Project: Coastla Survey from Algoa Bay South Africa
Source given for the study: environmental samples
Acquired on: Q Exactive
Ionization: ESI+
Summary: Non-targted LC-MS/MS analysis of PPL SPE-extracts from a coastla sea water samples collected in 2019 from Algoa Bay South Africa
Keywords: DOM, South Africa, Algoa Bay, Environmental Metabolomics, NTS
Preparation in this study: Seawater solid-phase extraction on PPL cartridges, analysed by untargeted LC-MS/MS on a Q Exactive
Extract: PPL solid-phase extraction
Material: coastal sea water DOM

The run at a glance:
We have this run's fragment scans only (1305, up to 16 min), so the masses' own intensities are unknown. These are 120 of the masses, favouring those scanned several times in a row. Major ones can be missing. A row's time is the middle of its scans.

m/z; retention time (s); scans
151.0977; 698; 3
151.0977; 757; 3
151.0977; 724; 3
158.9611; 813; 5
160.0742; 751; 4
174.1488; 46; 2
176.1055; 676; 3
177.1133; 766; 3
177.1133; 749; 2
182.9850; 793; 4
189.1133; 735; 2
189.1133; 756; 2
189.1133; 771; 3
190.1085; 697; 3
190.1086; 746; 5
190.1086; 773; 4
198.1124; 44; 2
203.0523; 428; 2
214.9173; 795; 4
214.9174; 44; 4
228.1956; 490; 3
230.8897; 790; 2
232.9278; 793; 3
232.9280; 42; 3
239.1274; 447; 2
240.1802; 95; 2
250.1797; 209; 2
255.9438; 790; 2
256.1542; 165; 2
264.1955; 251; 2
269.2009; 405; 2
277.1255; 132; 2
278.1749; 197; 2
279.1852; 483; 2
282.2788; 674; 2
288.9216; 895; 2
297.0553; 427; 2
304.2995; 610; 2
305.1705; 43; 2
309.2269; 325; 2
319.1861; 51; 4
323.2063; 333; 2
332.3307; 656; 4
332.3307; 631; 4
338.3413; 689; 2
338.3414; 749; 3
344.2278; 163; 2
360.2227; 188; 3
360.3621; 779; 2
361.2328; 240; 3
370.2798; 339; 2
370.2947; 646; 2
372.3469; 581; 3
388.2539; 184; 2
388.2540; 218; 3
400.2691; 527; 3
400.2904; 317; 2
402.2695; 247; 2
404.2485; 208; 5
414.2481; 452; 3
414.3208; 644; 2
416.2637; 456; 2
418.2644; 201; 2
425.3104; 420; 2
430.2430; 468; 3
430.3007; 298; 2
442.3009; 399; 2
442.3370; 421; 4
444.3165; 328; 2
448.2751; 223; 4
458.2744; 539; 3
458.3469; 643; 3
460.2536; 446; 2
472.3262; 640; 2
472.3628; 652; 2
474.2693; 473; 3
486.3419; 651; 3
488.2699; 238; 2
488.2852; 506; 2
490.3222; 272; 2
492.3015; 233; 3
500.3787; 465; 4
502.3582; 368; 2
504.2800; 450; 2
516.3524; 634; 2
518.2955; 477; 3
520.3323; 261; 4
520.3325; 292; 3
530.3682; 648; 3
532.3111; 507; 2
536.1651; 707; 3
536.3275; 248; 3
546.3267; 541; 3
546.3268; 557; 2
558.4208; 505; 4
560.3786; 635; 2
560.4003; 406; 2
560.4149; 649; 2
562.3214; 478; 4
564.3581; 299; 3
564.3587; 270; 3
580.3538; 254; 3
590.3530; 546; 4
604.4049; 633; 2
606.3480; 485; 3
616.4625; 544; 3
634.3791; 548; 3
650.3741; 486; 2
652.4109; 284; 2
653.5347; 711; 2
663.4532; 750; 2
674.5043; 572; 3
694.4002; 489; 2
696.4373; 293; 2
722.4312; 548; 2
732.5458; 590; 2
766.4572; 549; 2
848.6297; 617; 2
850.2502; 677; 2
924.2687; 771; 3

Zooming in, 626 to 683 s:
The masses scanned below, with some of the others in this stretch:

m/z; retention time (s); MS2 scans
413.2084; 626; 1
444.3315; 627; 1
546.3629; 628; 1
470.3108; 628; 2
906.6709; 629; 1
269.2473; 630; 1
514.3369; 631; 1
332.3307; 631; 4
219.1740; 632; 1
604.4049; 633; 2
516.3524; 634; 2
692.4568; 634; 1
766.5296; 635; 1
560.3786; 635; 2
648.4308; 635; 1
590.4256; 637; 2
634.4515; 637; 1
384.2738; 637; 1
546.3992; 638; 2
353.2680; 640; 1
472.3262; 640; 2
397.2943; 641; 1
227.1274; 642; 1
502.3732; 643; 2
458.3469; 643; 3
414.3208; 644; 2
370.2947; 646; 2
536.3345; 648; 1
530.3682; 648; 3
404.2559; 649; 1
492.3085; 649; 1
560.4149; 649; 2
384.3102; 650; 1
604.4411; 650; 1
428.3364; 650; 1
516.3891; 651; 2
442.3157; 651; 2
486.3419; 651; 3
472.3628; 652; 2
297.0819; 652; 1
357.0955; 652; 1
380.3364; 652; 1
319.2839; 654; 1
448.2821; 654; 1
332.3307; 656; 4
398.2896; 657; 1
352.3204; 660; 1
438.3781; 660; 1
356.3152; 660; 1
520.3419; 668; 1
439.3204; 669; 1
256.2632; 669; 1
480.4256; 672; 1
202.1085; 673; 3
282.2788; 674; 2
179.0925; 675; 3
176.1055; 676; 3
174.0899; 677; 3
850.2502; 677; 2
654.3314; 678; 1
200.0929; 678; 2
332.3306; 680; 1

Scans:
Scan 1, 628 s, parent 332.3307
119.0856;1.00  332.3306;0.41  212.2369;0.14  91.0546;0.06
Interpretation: Likely dodecyl-[(4-ethylphenyl)methyl]-dimethylazanium, CCCCCCCCCCCC[N+](C)(C)Cc1ccc(CC)cc1 or a close isomer (C23H42N, [M]+). (p = 0.72). Class: Benzene and substituted derivatives.
Peak formulas, by exact mass: 332.3306: precursor | 212.2369: C14H30N+ | 119.0856: C9H11+ | 91.0546: C7H7+

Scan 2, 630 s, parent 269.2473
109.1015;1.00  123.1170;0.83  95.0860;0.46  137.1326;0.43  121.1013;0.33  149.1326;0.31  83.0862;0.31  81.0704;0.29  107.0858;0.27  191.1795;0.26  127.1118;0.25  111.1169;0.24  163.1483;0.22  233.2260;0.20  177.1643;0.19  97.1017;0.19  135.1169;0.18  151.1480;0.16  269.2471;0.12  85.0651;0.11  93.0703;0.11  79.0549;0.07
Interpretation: Likely formula C17H32O2 ([M+H]+, ion C17H33O2+). (p = 0.83).
Peak formulas, by exact mass: 269.2471: precursor | 191.1795: C14H23+ | 151.1480: C11H19+ | 137.1326: C10H17+ | 135.1169: C10H15+ | 127.1118: C8H15O+ | 123.1170: C9H15+ | 121.1013: C9H13+ | 111.1169: C8H15+ | 109.1015: C8H13+ | 107.0858: C8H11+ | 97.1017: C7H13+ | 95.0860: C7H11+ | 93.0703: C7H9+ | 85.0651: C5H9O+ | 83.0862: C6H11+ | 81.0704: C6H9+ | 79.0549: C6H7+

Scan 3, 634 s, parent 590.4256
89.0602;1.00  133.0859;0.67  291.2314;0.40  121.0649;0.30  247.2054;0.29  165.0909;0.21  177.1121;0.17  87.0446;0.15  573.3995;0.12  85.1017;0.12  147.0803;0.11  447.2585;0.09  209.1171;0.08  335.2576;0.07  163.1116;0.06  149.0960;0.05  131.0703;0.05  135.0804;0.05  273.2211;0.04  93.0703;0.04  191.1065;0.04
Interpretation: [M+NH4]+ of C31H56O9; a weak lead is CCCCCCCCCc1ccc(OCCOCCOCCOCCOCCOCCOCCOCCO)cc1 or something close to it. (p = 0.52). Class: Phenol ethers.
Possible structures for C31H56O9 [M+NH4]+ (probability): CCCCCCCCCc1ccc(OCCOCCOCCOCCOCCOCCOCCOCCO)cc1: 30% | CCCCCCC(C)(C)c1ccc(OCCOCCOCCOCCOCCOCCOCCOCCO)cc1: 20% | not listed: 50%
Peak formulas, by exact mass: 573.3995: C31H57O9+ | 247.2054: C17H27O+ | 209.1171: C12H17O3+ | 165.0909: C10H13O2+ | 163.1116: C11H15O+ | 149.0960: C10H13O+ | 147.0803: C10H11O+ | 135.0804: C9H11O+ | 131.0703: C6H11O3+ | 121.0649: C8H9O+ | 87.0446: C4H7O2+ | 85.1017: C6H13+

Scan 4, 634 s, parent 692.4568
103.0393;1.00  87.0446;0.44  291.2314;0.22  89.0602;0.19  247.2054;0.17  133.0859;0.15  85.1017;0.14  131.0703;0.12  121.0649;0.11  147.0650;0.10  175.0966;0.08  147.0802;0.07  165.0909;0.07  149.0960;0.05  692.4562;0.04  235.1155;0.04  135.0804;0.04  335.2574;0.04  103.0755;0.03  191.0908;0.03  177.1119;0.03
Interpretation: [M+NH4]+ of C35H62O12; a weak lead is CCCCCCCCCc1ccc(OCCOCCOCCOCCOCCOCCOCCOCCOCCOCC(=O)O)cc1 or something close to it. (p = 0.53).
Possible structures for C35H62O12 [M+NH4]+ (probability): CCCCCCCCCc1ccc(OCCOCCOCCOCCOCCOCCOCCOCCOCCOCC(=O)O)cc1: 42% | CCC(C)CCC(CC)c1ccc(OCCOCCOCCOCCOCCOCCOCCOCCOCCOCC(=O)O)cc1: 6% | not listed: 52%
Peak formulas, by exact mass: 692.4562: precursor | 247.2054: C17H27O+ | 175.0966: C8H15O4+ | 165.0909: C10H13O2+ | 149.0960: C10H13O+ | 147.0802: C10H11O+ | 147.0650: C6H11O4+ | 131.0703: C6H11O3+ | 121.0649: C8H9O+ | 103.0393: C4H7O3+ | 89.0602: C4H9O2+ | 87.0446: C4H7O2+ | 85.1017: C6H13+

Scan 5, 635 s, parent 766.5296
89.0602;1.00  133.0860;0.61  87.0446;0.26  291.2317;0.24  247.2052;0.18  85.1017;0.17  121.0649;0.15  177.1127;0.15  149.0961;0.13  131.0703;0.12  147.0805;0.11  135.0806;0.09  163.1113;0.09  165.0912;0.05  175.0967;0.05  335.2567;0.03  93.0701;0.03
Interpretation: [M+NH4]+ of C39H72O13; a weak lead is CCCCCCCCCc1ccc(OCCOCCOCCOCCOCCOCCOCCOCCOCCOCCOCCOCCO)cc1 or something close to it. (p = 0.52).
Possible structures for C39H72O13 [M+NH4]+ (probability): CCCCCCCCCc1ccc(OCCOCCOCCOCCOCCOCCOCCOCCOCCOCCOCCOCCO)cc1: 33% | CCCCCCC(C)(C)c1ccc(OCCOCCOCCOCCOCCOCCOCCOCCOCCOCCOCCOCCO)cc1: 4% | not listed: 63%
Peak formulas, by exact mass: 291.2317: C19H31O2+ | 177.1127: C8H17O4+ | 175.0967: C8H15O4+ | 165.0912: C10H13O2+ | 163.1113: C11H15O+ | 149.0961: C10H13O+ | 147.0805: C10H11O+ | 135.0806: C9H11O+ | 131.0703: C6H11O3+ | 121.0649: C8H9O+ | 89.0602: C4H9O2+ | 87.0446: C4H7O2+ | 85.1017: C6H13+

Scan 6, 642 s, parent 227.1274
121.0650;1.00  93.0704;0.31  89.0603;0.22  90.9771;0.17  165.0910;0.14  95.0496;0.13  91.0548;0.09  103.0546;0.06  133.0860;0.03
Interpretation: [M+H]+ of C12H18O4, probably 2-[2-(2-phenoxyethoxy)ethoxy]ethanol, OCCOCCOCCOc1ccccc1. (p = 0.74). Class: Phenol ethers.
Possible structures for C12H18O4 [M+H]+ (probability): 2-[2-(2-phenoxyethoxy)ethoxy]ethanol, OCCOCCOCCOc1ccccc1: 74% | not listed: 26%
Peak formulas, by exact mass: 165.0910: C10H13O2+ | 121.0650: C8H9O+ | 103.0546: C8H7+ | 95.0496: C6H7O+ | 93.0704: C7H9+ | 91.0548: C7H7+ | 89.0603: C4H9O2+

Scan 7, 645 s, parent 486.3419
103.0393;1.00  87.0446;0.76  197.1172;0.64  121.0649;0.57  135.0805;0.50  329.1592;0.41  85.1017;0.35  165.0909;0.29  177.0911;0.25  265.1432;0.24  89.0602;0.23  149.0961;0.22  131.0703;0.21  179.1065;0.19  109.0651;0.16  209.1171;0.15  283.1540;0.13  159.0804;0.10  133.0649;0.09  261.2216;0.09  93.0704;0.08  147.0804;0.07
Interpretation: Best ion formula, uncertain: C26H48NO7+. (p = 0.82).
Peak formulas, by exact mass: 329.1592: C16H25O7+ | 283.1540: C15H23O5+ | 265.1432: C15H21O4+ | 261.2216: C18H29O+ | 209.1171: C12H17O3+ | 197.1172: C11H17O3+ | 179.1065: C11H15O2+ | 177.0911: C11H13O2+ | 165.0909: C10H13O2+ | 159.0804: C11H11O+ | 149.0961: C10H13O+ | 147.0804: C10H11O+ | 135.0805: C9H11O+ | 133.0649: C9H9O+ | 131.0703: C6H11O3+ | 121.0649: C8H9O+ | 109.0651: C7H9O+ | 103.0393: C4H7O3+ | 93.0704: C7H9+ | 87.0446: C4H7O2+ | 85.1017: C6H13+

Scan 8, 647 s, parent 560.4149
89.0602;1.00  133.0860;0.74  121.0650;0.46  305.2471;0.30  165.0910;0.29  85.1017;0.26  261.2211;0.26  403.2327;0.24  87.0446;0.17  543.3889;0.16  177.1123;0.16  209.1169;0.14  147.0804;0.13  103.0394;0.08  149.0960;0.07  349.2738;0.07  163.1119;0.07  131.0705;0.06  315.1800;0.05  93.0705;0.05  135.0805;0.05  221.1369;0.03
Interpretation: The ion is C30H58NO8+. (p = 0.99).
Peak formulas, by exact mass: 543.3889: C30H55O8+ | 403.2327: C20H35O8+ | 315.1800: C16H27O6+ | 261.2211: C18H29O+ | 209.1169: C12H17O3+ | 165.0910: C10H13O2+ | 163.1119: C11H15O+ | 149.0960: C10H13O+ | 147.0804: C10H11O+ | 135.0805: C9H11O+ | 131.0705: C6H11O3+ | 121.0650: C8H9O+ | 103.0394: C4H7O3+ | 93.0705: C7H9+ | 87.0446: C4H7O2+ | 85.1017: C6H13+

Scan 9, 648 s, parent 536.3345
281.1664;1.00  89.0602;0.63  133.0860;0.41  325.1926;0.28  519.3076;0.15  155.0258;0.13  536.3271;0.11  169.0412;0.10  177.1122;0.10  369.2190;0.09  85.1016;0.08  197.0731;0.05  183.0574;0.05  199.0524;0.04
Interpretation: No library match. No formula scored well. Low-mass fragments fit 89.0602 C4H9O2+, 85.1016 C6H13+.

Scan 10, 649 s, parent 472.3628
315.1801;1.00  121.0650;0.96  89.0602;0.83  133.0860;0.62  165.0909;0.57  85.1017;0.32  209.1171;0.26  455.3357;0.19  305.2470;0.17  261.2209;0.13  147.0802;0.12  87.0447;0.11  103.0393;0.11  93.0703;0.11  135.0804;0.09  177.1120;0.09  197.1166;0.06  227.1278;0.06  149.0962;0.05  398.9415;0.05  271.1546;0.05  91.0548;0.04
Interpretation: The ion is C26H50NO6+. (p = 1.00). Class: Benzene and substituted derivatives.
Peak formulas, by exact mass: 315.1801: C16H27O6+ | 271.1546: C14H23O5+ | 227.1278: C12H19O4+ | 209.1171: C12H17O3+ | 165.0909: C10H13O2+ | 149.0962: C10H13O+ | 147.0802: C10H11O+ | 135.0804: C9H11O+ | 121.0650: C8H9O+ | 103.0393: C4H7O3+ | 93.0703: C7H9+ | 87.0447: C4H7O2+ | 85.1017: C6H13+

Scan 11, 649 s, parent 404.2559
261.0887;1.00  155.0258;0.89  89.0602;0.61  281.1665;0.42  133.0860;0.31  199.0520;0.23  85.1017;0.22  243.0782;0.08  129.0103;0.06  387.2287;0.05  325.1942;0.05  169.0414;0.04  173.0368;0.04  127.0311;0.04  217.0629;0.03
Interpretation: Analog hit: MG 18:3 | [M+NH4]+ | delta +33.9610 | +Cl -H. That gives C21H35ClO4 ([M+NH4]+). Likely change: a chlorinated form. The link is tentative.
Peak formulas, by exact mass: 261.0887: C12H18ClO4+ | 217.0629: C10H14ClO3+ | 199.0520: C10H12ClO2+ | 173.0368: C8H10ClO2+ | 155.0258: C8H8ClO+ | 129.0103: C6H6ClO+ | 127.0311: C7H8Cl+ | 85.1017: C6H13+

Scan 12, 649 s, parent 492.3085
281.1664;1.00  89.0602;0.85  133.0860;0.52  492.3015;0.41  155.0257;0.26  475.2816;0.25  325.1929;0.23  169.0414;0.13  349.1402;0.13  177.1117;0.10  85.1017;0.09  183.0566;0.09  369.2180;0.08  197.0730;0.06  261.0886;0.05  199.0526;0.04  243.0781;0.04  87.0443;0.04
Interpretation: Likely formula C25H43ClO6 ([M+NH4]+, ion C25H47ClNO6+). (p = 0.89).
Possible structures for C25H43ClO6 [M+NH4]+ (probability): CCCCCCCCCc1ccc(OCCOCCOCCOCCOCCO)c(Cl)c1 (in silico): 13% | CCCCCCC(C)(C)c1ccc(OCCOCCOCCOCCOCCO)c(Cl)c1 (in silico): 5% | not listed: 82%
Peak formulas, by exact mass: 261.0886: C12H18ClO4+ | 243.0781: C12H16ClO3+ | 199.0526: C10H12ClO2+ | 197.0730: C11H14ClO+ | 183.0566: C10H12ClO+ | 169.0414: C9H10ClO+ | 155.0257: C8H8ClO+ | 85.1017: C6H13+

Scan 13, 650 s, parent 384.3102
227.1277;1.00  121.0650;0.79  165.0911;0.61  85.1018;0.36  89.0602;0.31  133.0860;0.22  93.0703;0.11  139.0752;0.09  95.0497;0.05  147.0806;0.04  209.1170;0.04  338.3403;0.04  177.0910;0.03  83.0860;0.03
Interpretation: Likely formula C22H38O4 ([M+NH4]+, ion C22H42NO4+). (p = 0.95).
Possible structures for C22H38O4 [M+NH4]+ (probability): 2-[2-(2-decoxyethoxy)ethoxy]ethoxybenzene, CCCCCCCCCCOCCOCCOCCOc1ccccc1: 12% | not listed: 88%
Peak formulas, by exact mass: 227.1277: C12H19O4+ | 209.1170: C12H17O3+ | 165.0911: C10H13O2+ | 147.0806: C10H11O+ | 139.0752: C8H11O2+ | 121.0650: C8H9O+ | 95.0497: C6H7O+ | 93.0703: C7H9+ | 85.1018: C6H13+

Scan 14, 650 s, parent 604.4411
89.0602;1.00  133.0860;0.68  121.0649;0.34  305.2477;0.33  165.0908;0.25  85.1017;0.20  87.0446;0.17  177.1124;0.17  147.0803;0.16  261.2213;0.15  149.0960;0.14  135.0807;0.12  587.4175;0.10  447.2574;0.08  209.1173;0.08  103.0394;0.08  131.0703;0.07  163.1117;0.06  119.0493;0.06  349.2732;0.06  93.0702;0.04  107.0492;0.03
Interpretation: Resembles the [M+NH4]+ spectrum of Nonoxynol-9 (CCCCCCCCCc1ccc(OCCOCCOCCOCCOCCOCCOCCOCCOCCO)cc1, m/z 634.4525); the precursor differs by -CH2O. Formula C32H58O9, [M+NH4]+. The link is tentative.
Peak formulas, by exact mass: 587.4175: C32H59O9+ | 305.2477: C20H33O2+ | 261.2213: C18H29O+ | 209.1173: C12H17O3+ | 165.0908: C10H13O2+ | 163.1117: C11H15O+ | 149.0960: C10H13O+ | 147.0803: C10H11O+ | 135.0807: C9H11O+ | 131.0703: C6H11O3+ | 121.0649: C8H9O+ | 119.0493: C8H7O+ | 93.0702: C7H9+ | 87.0446: C4H7O2+ | 85.1017: C6H13+

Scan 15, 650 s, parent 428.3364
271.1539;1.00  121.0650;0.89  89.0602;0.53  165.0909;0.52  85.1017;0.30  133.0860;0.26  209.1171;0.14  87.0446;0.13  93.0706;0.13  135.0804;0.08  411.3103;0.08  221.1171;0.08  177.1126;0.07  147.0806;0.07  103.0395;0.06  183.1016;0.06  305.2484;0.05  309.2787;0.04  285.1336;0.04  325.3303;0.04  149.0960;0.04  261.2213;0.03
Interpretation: The ion is C24H46NO5+. (p = 1.00).
Peak formulas, by exact mass: 411.3103: C24H43O5+ | 309.2787: C20H37O2+ | 271.1539: C14H23O5+ | 221.1171: C13H17O3+ | 209.1171: C12H17O3+ | 183.1016: C10H15O3+ | 165.0909: C10H13O2+ | 147.0806: C10H11O+ | 135.0804: C9H11O+ | 121.0650: C8H9O+ | 103.0395: C4H7O3+ | 93.0706: C7H9+ | 87.0446: C4H7O2+ | 85.1017: C6H13+

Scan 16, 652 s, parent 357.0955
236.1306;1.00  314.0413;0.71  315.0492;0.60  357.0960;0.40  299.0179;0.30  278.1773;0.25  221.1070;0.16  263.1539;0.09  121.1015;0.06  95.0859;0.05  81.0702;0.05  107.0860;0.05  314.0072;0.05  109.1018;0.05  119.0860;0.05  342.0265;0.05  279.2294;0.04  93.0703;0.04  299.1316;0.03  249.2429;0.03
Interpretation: Best ion formula, uncertain: C19H22BrN2+. (p = 0.61).
Peak formulas, by exact mass: 357.0960: precursor | 315.0492: C16H16BrN2+ | 314.0413: C16H15BrN2+• | 299.0179: C15H12BrN2+ | 236.1306: C16H16N2+• | 221.1070: C15H13N2+ | 121.1015: C9H13+ | 119.0860: C9H11+ | 109.1018: C8H13+ | 107.0860: C8H11+ | 95.0859: C7H11+ | 81.0702: C6H9+

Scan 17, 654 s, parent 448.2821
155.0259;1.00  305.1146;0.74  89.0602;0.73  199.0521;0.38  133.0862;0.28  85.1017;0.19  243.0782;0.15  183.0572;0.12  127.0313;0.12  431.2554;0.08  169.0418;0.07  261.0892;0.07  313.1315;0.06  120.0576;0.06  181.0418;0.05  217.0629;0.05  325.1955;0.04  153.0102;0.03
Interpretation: Best ion formula, uncertain: C23H43ClNO5+. (p = 0.74).
Peak formulas, by exact mass: 261.0892: C12H18ClO4+ | 243.0782: C12H16ClO3+ | 217.0629: C10H14ClO3+ | 199.0521: C10H12ClO2+ | 183.0572: C10H12ClO+ | 181.0418: C10H10ClO+ | 169.0418: C9H10ClO+ | 155.0259: C8H8ClO+ | 127.0313: C7H8Cl+ | 85.1017: C6H13+

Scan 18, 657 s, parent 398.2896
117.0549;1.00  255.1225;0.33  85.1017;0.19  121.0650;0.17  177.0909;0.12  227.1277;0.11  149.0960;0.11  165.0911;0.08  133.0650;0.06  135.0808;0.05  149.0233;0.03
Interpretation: The ion is C22H40NO5+. (p = 1.00). Class: Phenol ethers.
Peak formulas, by exact mass: 255.1225: C13H19O5+ | 227.1277: C12H19O4+ | 177.0909: C11H13O2+ | 165.0911: C10H13O2+ | 149.0960: C10H13O+ | 135.0808: C9H11O+ | 133.0650: C9H9O+ | 121.0650: C8H9O+ | 117.0549: C5H9O3+ | 85.1017: C6H13+

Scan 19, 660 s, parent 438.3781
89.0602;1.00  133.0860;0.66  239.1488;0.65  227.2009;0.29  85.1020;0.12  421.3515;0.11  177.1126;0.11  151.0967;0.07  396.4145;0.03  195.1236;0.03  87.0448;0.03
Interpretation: Likely formula C23H48O6 ([M+NH4]+, ion C23H52NO6+). (p = 0.94). Class: Organooxygen compounds.
Possible structures for C23H48O6 [M+NH4]+ (probability): 2-[2-[2-[2-(2-tridecoxyethoxy)ethoxy]ethoxy]ethoxy]ethanol, CCCCCCCCCCCCCOCCOCCOCCOCCOCCO: 45% | not listed: 55%
Peak formulas, by exact mass: 239.1488: C10H23O6+ | 227.2009: C14H27O2+ | 151.0967: C6H15O4+ | 85.1020: C6H13+

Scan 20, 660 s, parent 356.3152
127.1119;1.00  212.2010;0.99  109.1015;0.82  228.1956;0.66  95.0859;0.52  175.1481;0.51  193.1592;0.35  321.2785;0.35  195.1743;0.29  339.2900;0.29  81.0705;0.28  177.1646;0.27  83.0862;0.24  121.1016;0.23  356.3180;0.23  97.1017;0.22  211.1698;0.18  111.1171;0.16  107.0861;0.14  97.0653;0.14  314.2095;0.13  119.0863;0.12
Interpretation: The ion is C21H42NO3+. (p = 0.94).
Peak formulas, by exact mass: 356.3180: precursor | 339.2900: C21H39O3+ | 321.2785: C21H37O2+ | 228.1956: C13H26NO2+ | 212.2010: C13H26NO+ | 211.1698: C13H23O2+ | 195.1743: C13H23O+ | 193.1592: C13H21O+ | 177.1646: C13H21+ | 175.1481: C13H19+ | 127.1119: C8H15O+ | 121.1016: C9H13+ | 119.0863: C9H11+ | 111.1171: C8H15+ | 109.1015: C8H13+ | 107.0861: C8H11+ | 97.1017: C7H13+ | 97.0653: C6H9O+ | 95.0859: C7H11+ | 83.0862: C6H11+ | 81.0705: C6H9+

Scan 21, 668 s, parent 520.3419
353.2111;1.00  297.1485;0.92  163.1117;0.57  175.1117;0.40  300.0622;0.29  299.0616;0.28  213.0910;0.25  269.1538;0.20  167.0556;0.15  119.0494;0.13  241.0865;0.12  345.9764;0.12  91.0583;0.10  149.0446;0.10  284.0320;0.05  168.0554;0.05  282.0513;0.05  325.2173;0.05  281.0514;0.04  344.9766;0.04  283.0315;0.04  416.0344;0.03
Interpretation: Likely formula C33H42O4 ([M+NH4]+, ion C33H46NO4+). (p = 0.94).
Peak formulas, by exact mass: 353.2111: C23H29O3+ | 325.2173: C22H29O2+ | 297.1485: C19H21O3+ | 269.1538: C18H21O2+ | 241.0865: C15H13O3+ | 213.0910: C14H13O2+ | 175.1117: C12H15O+ | 163.1117: C11H15O+ | 119.0494: C8H7O+

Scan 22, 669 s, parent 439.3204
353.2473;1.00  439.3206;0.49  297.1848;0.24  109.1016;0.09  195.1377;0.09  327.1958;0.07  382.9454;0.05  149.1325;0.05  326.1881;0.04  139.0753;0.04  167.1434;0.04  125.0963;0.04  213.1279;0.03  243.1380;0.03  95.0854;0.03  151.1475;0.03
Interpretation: The ion is C29H43O3+. (p = 0.97).
Peak formulas, by exact mass: 439.3206: precursor | 353.2473: C24H33O2+ | 327.1958: C21H27O3+ | 297.1848: C20H25O2+ | 195.1377: C12H19O2+ | 149.1325: C11H17+ | 109.1016: C8H13+

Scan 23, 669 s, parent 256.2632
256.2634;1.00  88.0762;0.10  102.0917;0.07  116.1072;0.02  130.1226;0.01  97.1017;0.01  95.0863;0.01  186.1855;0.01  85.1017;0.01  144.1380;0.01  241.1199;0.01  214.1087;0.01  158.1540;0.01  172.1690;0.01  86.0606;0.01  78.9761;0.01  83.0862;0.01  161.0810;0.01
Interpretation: Likely Palmitamide, CCCCCCCCCCCCCCCC(N)=O or a close isomer (C16H33NO, [M+H]+). (p = 0.76). Class: Fatty Acyls.
Peak formulas, by exact mass: 256.2634: precursor | 186.1855: C11H24NO+ | 172.1690: C10H22NO+ | 158.1540: C9H20NO+ | 144.1380: C8H18NO+ | 130.1226: C7H16NO+ | 116.1072: C6H14NO+ | 102.0917: C5H12NO+ | 97.1017: C7H13+ | 95.0863: C7H11+ | 88.0762: C4H10NO+ | 86.0606: C4H8NO+ | 85.1017: C6H13+ | 83.0862: C6H11+

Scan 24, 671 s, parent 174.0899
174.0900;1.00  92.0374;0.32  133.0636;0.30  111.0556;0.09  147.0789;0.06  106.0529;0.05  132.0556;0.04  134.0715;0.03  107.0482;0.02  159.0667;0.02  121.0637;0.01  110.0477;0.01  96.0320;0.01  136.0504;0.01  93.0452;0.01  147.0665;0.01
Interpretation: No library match. No formula scored well. Mass differences fit HCN to 147.0789. Low-mass fragments fit 159.0667 C8H7N4+, 134.0715 C7H8N3+, 132.0556 C7H6N3+.

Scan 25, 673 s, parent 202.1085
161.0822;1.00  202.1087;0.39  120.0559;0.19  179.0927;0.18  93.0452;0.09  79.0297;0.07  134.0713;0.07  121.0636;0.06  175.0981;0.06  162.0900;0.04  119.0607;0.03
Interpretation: The ion is C10H12N5+. (p = 0.99).
Peak formulas, by exact mass: 202.1087: precursor | 175.0981: C9H11N4+ | 161.0822: C8H9N4+ | 134.0713: C7H8N3+ | 120.0559: C6H6N3+ | 93.0452: C5H5N2+ | 79.0297: C4H3N2+

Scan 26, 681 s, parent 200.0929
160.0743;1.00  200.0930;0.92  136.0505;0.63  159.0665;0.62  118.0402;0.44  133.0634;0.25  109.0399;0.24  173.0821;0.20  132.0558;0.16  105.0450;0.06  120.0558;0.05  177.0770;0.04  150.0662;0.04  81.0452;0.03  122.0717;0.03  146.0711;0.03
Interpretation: The ion is C10H10N5+. (p = 0.93).
Peak formulas, by exact mass: 200.0930: precursor | 173.0821: C9H9N4+ | 160.0743: C8H8N4+• | 159.0665: C8H7N4+ | 133.0634: C7H7N3+• | 132.0558: C7H6N3+ | 120.0558: C6H6N3+ | 118.0402: C6H4N3+ | 105.0450: C6H5N2+

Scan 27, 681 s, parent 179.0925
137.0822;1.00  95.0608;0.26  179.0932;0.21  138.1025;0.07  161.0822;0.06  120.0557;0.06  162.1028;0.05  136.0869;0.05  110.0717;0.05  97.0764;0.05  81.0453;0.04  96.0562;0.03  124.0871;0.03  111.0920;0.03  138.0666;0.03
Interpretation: The ion is C8H11N4O+. (p = 0.96).
Peak formulas, by exact mass: 179.0932: precursor | 161.0822: C8H9N4+ | 137.0822: C6H9N4+ | 136.0869: C7H10N3+ | 120.0557: C6H6N3+ | 110.0717: C5H8N3+ | 97.0764: C5H9N2+ | 95.0608: C5H7N2+ | 81.0453: C4H5N2+

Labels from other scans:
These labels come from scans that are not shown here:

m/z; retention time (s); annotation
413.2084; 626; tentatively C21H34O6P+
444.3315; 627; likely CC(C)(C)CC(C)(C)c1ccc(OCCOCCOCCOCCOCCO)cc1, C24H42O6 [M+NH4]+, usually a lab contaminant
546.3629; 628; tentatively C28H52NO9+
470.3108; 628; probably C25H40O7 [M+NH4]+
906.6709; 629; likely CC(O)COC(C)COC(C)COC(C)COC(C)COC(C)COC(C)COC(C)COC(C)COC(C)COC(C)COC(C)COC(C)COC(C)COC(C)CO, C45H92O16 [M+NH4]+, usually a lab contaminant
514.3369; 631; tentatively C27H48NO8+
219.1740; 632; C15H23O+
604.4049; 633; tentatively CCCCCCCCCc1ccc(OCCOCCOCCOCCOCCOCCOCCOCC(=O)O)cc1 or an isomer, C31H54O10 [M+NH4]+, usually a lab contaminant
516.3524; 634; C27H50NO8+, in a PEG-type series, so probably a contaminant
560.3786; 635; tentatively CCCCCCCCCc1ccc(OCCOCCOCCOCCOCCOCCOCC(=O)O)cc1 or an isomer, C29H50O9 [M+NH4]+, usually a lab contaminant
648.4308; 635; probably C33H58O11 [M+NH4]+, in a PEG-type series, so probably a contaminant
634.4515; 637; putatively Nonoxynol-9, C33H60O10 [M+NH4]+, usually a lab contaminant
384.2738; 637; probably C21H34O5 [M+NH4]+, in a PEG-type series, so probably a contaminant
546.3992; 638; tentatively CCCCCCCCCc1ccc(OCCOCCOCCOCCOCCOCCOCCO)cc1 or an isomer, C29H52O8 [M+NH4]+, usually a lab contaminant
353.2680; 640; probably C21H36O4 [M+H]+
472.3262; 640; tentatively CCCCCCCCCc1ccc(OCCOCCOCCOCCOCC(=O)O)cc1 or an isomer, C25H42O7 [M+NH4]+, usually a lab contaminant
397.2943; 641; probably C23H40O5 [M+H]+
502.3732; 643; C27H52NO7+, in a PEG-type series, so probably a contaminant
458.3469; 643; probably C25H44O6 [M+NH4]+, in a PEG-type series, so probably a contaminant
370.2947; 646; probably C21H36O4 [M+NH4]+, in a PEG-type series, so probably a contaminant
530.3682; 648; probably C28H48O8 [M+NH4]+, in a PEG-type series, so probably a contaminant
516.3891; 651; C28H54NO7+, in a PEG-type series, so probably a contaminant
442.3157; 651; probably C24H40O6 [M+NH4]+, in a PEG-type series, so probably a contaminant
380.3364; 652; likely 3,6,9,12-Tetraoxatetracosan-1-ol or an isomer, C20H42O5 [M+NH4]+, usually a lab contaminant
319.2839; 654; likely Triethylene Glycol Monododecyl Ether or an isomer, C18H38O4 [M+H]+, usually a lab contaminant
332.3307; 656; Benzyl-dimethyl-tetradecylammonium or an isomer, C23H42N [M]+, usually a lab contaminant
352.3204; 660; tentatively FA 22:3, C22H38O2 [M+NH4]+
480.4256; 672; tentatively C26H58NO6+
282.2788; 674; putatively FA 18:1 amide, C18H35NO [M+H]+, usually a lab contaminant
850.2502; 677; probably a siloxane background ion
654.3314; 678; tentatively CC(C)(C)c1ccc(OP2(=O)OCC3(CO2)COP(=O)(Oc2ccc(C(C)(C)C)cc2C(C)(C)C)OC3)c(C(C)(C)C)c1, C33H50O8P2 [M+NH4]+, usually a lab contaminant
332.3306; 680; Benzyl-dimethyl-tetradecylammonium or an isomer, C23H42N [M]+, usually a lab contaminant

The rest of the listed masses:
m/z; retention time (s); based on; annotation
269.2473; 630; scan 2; probably C17H32O2 [M+H]+
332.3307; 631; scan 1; likely dodecyl-[(4-ethylphenyl)methyl]-dimethylazanium or an isomer, C23H42N [M]+, usually a lab contaminant
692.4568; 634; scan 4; tentatively CCCCCCCCCc1ccc(OCCOCCOCCOCCOCCOCCOCCOCCOCCOCC(=O)O)cc1 or an isomer, C35H62O12 [M+NH4]+, usually a lab contaminant
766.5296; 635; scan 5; tentatively CCCCCCCCCc1ccc(OCCOCCOCCOCCOCCOCCOCCOCCOCCOCCOCCOCCO)cc1 or an isomer, C39H72O13 [M+NH4]+, usually a lab contaminant
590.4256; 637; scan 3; tentatively CCCCCCCCCc1ccc(OCCOCCOCCOCCOCCOCCOCCOCCO)cc1 or an isomer, C31H56O9 [M+NH4]+, usually a lab contaminant
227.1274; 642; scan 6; likely 2-[2-(2-phenoxyethoxy)ethoxy]ethanol, C12H18O4 [M+H]+, usually a lab contaminant
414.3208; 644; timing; probably [M+NH4]+ of the molecule that gives 397.2943 (C23H40O5)
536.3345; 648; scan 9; unlabelled
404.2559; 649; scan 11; probably C21H35ClO4 [M+NH4]+
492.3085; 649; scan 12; probably C25H43ClO6 [M+NH4]+
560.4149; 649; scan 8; C30H58NO8+, in a PEG-type series, so probably a contaminant
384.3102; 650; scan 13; probably C22H38O4 [M+NH4]+, in a PEG-type series, so probably a contaminant
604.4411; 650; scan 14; probably C32H58O9 [M+NH4]+, in a PEG-type series, so probably a contaminant
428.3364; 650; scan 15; C24H46NO5+, in a PEG-type series, so probably a contaminant
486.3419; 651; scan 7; tentatively C26H48NO7+, in a PEG-type series, so probably a contaminant
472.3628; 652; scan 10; C26H50NO6+, in a PEG-type series, so probably a contaminant
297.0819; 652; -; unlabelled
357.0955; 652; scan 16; tentatively C19H22BrN2+
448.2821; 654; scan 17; tentatively C23H43ClNO5+
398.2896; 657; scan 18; C22H40NO5+, in a PEG-type series, so probably a contaminant
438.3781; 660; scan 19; probably C23H48O6 [M+NH4]+
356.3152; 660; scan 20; C21H42NO3+
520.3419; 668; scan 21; probably C33H42O4 [M+NH4]+
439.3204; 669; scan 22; C29H43O3+
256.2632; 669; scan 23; likely Palmitamide or an isomer, C16H33NO [M+H]+, usually a lab contaminant
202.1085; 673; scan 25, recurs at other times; C10H12N5+ (perhaps background, or a peak's tail)
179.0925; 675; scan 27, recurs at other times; C8H11N4O+ (perhaps background, or a peak's tail)
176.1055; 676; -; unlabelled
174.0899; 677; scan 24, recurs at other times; unlabelled (perhaps background, or a peak's tail)
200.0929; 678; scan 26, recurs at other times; C10H10N5+ (perhaps background, or a peak's tail)

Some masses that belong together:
- At 641 s, 2 masses probably come from one molecule, C23H40O5: 397.2943 [M+H]+ and 414.3208 [M+NH4]+.